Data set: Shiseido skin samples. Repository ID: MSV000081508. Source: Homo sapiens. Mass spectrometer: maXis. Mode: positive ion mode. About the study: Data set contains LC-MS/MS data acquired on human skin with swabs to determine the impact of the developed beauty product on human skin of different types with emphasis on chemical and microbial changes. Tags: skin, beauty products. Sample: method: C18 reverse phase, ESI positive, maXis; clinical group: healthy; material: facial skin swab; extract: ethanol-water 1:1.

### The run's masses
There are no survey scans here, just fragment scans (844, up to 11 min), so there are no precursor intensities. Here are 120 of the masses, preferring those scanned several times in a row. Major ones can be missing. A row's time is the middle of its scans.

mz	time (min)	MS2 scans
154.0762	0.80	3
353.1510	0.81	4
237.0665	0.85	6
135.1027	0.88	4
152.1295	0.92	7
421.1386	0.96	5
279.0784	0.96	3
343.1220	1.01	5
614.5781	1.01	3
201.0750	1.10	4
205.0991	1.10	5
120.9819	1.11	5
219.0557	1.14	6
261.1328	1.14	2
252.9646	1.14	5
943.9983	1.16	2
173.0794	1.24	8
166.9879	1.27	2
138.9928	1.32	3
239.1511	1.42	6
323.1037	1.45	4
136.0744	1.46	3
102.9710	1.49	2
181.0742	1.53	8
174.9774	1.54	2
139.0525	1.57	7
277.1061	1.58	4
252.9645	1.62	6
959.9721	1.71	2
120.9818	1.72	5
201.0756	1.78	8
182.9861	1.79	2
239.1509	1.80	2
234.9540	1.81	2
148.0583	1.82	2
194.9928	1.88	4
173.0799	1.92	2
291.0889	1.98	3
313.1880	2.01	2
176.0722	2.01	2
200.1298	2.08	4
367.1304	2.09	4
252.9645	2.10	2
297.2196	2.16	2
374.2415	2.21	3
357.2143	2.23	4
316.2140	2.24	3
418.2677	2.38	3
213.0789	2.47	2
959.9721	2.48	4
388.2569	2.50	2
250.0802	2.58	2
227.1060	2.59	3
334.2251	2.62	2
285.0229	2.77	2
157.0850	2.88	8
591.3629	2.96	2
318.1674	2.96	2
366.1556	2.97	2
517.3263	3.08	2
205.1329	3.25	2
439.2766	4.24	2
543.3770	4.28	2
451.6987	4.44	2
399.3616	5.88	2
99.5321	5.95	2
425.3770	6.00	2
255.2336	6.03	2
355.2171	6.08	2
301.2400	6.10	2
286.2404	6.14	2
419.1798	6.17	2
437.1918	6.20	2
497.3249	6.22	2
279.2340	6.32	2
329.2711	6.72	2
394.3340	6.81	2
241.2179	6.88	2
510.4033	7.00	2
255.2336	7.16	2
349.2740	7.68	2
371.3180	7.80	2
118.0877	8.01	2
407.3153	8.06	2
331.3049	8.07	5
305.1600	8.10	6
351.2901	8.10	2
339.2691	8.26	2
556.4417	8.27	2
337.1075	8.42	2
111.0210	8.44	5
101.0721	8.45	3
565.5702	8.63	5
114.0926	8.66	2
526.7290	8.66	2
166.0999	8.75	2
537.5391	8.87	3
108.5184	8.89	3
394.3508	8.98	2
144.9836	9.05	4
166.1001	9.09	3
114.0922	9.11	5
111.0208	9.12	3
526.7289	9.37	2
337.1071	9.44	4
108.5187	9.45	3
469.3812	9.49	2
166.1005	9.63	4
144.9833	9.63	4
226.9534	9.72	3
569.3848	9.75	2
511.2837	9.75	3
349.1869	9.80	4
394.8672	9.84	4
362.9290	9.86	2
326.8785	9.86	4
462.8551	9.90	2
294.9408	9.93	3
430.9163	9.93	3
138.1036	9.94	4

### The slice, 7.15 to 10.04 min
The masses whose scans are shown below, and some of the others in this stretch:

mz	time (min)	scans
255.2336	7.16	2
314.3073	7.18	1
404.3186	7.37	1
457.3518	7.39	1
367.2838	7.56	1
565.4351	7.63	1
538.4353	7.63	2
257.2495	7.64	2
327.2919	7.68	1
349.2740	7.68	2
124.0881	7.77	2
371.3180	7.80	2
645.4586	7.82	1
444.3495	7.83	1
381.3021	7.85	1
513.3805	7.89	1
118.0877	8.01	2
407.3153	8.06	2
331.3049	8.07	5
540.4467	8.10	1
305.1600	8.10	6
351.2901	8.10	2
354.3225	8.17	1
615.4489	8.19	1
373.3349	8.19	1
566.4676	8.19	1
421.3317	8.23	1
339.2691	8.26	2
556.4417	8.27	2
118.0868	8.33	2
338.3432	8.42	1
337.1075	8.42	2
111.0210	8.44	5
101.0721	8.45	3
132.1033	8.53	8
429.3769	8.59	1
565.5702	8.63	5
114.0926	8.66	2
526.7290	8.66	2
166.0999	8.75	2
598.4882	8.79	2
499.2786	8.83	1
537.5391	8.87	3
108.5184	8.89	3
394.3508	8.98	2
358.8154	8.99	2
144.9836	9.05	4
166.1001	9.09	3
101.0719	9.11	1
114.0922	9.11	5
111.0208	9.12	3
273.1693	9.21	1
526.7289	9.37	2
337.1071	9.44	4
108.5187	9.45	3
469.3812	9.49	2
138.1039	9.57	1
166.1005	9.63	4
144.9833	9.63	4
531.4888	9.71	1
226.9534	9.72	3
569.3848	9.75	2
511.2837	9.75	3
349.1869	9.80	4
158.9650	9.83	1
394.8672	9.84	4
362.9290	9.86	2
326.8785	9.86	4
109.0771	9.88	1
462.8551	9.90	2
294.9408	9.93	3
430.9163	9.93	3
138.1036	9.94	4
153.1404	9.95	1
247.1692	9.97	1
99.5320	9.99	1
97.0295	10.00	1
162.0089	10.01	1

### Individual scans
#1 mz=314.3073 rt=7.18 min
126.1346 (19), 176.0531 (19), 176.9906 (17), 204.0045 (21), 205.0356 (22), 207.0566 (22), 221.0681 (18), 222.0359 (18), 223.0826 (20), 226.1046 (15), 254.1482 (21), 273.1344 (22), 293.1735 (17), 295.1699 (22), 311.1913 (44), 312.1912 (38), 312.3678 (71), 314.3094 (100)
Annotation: Tentative composition C19H40NO2+. This scan alone may not settle the call. Much of the strong signal is not assigned to this ion.

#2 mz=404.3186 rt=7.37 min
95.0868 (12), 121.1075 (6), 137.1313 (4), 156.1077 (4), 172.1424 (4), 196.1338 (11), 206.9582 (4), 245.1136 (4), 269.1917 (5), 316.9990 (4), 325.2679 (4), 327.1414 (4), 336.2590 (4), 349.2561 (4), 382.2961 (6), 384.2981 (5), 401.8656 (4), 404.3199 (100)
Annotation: Precursor loses C5H8 to 336.2590. Fragments with one fitting formula: 95.0868 C7H11+.

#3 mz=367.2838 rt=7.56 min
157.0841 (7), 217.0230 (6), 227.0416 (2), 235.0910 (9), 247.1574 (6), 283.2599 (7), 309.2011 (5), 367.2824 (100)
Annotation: Tentative composition C20H40NaO4+. This ion alone may not settle the call.

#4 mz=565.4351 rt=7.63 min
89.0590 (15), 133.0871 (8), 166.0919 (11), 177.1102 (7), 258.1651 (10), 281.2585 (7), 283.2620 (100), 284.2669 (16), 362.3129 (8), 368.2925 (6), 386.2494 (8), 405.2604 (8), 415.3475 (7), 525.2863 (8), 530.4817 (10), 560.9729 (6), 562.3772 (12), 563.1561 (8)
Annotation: Tentative composition C30H61O9+. This scan alone may not settle the call. (p = 0.81).
Annotated peaks: 283.2620 C18H35O2+; 133.0871 C6H13O3+; 89.0590 C4H9O2+

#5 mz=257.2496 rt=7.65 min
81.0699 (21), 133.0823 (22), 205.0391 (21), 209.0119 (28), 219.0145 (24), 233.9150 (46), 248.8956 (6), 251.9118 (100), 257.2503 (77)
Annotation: Tentative composition C16H33O2+. This scan alone may not settle the call. Much of the strong signal is not assigned to this ion.

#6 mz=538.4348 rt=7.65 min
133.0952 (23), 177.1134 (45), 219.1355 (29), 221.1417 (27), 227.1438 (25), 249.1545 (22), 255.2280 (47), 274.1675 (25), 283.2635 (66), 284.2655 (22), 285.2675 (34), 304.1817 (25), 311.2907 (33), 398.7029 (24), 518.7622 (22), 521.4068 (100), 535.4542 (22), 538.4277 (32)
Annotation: Ion formula C28H60NO8+; adduct and structure open. This scan alone may not settle the call.

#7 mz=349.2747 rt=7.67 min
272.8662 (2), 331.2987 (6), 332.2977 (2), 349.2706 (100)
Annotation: Tentative composition C20H38NaO3+. This ion alone may not settle the call.

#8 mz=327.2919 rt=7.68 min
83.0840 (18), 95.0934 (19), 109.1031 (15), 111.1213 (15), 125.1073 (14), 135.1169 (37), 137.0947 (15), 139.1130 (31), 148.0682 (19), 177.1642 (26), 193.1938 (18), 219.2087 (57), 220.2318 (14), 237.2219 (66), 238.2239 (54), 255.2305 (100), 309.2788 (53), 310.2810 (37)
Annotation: Tentative formulas, best first: C20H39O3+ 0.85. If C20H39O3+: assigned product ions: 309.2788 C20H37O2+, 255.2305 C16H31O2+, 237.2219 C16H29O+, 193.1938 C14H25+, 177.1642 C13H21+, 139.1130 C9H15O+, 137.0947 C9H13O+, 135.1169 C10H15+, 109.1031 C8H13+, 83.0840 C6H11+. Precursor loses H2O to 309.2788.

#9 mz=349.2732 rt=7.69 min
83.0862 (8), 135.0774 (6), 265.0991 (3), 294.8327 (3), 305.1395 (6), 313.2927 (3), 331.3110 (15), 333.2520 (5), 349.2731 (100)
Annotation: Tentative composition C20H38NaO3+. This ion alone may not settle the call.

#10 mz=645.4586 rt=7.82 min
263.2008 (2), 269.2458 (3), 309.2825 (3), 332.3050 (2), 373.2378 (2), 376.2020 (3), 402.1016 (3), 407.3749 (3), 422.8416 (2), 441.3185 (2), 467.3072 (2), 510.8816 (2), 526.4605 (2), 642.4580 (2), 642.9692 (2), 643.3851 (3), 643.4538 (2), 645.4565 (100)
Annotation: Tentative composition C33H66NaO10+. This ion alone may not settle the call.

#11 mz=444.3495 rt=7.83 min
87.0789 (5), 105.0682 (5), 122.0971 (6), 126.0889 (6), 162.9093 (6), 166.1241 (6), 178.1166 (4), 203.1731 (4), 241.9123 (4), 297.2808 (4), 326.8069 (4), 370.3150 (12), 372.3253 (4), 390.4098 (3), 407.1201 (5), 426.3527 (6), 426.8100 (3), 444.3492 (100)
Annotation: Tentative composition C28H46NO3+. This scan alone may not settle the call.

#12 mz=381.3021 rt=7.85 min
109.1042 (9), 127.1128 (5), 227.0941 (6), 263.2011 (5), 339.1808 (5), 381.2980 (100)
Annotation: Tentative composition C21H42NaO4+. This ion alone may not settle the call.

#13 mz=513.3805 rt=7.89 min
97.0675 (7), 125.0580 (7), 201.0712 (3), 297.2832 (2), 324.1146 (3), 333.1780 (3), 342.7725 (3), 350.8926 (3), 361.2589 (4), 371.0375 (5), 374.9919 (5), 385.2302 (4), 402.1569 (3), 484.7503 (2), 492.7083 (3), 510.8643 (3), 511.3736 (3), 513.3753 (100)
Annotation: Ion formula C27H54NaO7+; adduct and structure open. This ion alone may not settle the call.

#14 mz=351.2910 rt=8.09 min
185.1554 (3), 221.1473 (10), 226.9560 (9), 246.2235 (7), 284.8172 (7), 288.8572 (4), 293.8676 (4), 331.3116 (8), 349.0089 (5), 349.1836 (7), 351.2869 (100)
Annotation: Tentative composition C20H40NaO3+. This ion alone may not settle the call.

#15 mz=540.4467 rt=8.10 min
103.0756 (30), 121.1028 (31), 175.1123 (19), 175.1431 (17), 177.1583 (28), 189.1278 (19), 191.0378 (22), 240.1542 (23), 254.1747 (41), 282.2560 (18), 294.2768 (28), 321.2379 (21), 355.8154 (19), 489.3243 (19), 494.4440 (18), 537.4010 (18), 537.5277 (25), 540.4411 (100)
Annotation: Precursor loses CH2O2 to 494.4440. Fragments with one fitting formula: 121.1028 C9H13+.

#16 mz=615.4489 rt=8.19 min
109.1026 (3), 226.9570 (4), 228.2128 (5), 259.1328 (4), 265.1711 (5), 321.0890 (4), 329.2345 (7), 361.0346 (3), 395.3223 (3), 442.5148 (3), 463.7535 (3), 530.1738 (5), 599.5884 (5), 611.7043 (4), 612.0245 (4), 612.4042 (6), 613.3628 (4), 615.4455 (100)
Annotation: Ion formula C32H64NaO9+; adduct and structure open. This ion alone may not settle the call.

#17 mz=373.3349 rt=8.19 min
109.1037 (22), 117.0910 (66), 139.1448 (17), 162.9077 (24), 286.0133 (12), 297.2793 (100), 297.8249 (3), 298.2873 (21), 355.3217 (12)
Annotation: Tentative composition C22H45O4+. This scan alone may not settle the call. (p = 0.67).
Annotated peaks: 355.3217 C22H43O3+; 297.2793 C19H37O2+; 117.0910 C6H13O2+

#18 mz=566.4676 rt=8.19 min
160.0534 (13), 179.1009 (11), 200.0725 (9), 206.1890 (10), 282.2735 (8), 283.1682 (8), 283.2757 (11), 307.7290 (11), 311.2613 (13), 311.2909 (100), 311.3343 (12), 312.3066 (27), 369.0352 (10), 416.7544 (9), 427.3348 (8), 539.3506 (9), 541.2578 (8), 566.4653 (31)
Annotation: Ion formula C30H64NO8+; adduct and structure open. This scan alone may not settle the call.

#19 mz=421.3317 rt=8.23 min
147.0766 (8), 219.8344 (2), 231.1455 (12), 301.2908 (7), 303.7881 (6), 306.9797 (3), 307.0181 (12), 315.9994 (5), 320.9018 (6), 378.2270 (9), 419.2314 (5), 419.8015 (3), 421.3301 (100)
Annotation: Tentative composition C24H46NaO4+. This ion alone may not settle the call.

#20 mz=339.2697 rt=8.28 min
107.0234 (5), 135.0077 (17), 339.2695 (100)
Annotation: Tentative composition C22H36NaO+. This ion alone may not settle the call.

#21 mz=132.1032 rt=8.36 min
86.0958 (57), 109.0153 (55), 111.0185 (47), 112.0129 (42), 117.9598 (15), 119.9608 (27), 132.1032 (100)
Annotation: Tentative composition C6H14NO2+. Much of the strong signal is not assigned to this ion.

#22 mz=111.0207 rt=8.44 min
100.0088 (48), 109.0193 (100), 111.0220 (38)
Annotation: Tentative composition C2H8O3P+. This scan alone may not settle the call.

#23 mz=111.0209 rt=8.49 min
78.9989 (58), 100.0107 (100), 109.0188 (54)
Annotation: Tentative composition C2H8O3P+. This scan alone may not settle the call.

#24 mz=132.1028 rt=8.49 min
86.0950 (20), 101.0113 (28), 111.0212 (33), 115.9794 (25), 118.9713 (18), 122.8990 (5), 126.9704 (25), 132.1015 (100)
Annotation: Tentative composition C6H14NO2+.

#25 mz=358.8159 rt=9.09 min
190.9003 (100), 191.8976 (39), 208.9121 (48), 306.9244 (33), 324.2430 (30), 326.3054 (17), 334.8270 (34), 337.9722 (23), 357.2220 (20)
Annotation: Reads as inorganic or metal-containing ion. This scan alone may not settle the call. (p = 0.62)

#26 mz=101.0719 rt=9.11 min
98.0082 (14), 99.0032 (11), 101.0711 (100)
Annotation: Tentative composition C4H9N2O+.

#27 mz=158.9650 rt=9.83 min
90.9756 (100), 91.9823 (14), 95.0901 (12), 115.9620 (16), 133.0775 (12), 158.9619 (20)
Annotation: Reads as salt cluster ion. This scan alone may not settle the call. (p = 0.95)

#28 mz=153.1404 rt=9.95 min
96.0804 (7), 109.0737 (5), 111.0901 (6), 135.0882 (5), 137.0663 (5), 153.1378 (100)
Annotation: Tentative composition C9H17N2+. This scan alone may not settle the call.

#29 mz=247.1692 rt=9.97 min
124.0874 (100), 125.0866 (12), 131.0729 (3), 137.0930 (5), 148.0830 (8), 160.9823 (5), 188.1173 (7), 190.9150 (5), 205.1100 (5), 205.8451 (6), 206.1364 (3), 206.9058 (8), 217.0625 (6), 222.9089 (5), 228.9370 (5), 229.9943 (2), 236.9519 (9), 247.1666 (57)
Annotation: Tentative composition C16H23O2+. This scan alone may not settle the call. (p = 0.77)

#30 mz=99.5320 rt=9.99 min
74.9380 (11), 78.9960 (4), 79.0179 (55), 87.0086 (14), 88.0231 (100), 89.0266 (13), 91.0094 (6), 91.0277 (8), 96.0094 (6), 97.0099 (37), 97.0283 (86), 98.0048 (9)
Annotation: Unknown.

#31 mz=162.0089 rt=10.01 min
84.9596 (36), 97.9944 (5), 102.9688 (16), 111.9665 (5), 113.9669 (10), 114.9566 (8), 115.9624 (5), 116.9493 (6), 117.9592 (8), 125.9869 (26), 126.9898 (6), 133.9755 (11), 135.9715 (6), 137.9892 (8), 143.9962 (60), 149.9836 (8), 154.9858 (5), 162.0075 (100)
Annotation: Reads as inorganic or metal-containing ion. (p = 0.80)

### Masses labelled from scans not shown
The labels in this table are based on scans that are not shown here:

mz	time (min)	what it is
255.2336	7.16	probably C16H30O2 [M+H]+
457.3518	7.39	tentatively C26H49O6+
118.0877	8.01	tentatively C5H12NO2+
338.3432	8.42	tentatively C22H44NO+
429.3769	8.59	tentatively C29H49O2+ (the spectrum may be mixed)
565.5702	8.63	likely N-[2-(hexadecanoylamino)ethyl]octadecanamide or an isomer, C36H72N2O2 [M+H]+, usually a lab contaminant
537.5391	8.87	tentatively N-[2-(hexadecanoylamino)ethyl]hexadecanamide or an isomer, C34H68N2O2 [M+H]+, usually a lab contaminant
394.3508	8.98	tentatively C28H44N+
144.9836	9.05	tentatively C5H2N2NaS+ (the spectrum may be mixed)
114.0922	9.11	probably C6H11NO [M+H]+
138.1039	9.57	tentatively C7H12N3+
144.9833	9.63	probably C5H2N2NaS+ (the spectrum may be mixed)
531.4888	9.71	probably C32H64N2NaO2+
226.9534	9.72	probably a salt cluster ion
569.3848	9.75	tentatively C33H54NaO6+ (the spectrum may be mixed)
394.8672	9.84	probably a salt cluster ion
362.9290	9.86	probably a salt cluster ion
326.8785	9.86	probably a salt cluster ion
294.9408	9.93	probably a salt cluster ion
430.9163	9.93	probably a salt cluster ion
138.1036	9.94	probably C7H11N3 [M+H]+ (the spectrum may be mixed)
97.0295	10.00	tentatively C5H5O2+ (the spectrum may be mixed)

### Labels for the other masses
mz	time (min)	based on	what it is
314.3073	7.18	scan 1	tentatively C19H40NO2+ (the spectrum may be mixed)
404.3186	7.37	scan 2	unlabelled
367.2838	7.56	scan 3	tentatively C20H40NaO4+
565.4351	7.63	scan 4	tentatively C30H61O9+
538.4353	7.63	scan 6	probably C28H60NO8+
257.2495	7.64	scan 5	tentatively C16H33O2+ (the spectrum may be mixed)
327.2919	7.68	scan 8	unlabelled
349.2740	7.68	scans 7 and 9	tentatively C20H38NaO3+
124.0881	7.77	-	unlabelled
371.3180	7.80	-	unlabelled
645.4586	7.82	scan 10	tentatively C33H66NaO10+
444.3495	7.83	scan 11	tentatively C28H46NO3+
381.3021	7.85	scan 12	tentatively C21H42NaO4+
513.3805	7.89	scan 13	probably C27H54NaO7+
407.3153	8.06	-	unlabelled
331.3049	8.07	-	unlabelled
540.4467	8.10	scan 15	unlabelled
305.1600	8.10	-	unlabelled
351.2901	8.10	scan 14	tentatively C20H40NaO3+
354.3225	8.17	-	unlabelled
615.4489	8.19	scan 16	probably C32H64NaO9+
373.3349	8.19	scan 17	tentatively C22H45O4+
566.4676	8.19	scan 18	probably C30H64NO8+
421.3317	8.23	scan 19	tentatively C24H46NaO4+
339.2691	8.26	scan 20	tentatively C22H36NaO+
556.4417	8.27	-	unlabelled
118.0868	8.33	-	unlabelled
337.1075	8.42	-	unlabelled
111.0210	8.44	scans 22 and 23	tentatively C2H8O3P+
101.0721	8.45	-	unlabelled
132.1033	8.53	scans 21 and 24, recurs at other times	tentatively C6H14NO2+ (the spectrum may be mixed) (perhaps background, or a peak's tail)
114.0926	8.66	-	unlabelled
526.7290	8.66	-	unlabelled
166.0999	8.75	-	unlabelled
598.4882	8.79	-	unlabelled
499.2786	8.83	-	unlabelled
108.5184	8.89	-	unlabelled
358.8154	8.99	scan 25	probably an inorganic or metal-containing ion
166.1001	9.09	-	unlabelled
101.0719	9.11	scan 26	tentatively C4H9N2O+
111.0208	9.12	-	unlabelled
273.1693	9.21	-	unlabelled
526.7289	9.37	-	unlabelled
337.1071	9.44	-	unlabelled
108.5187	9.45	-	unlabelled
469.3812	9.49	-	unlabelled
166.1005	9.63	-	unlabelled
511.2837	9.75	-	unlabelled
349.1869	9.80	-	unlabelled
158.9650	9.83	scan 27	probably a salt cluster ion
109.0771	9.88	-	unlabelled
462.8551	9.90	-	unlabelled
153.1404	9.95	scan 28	tentatively C9H17N2+
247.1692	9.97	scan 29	tentatively C16H23O2+
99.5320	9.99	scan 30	unlabelled
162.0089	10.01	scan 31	probably an inorganic or metal-containing ion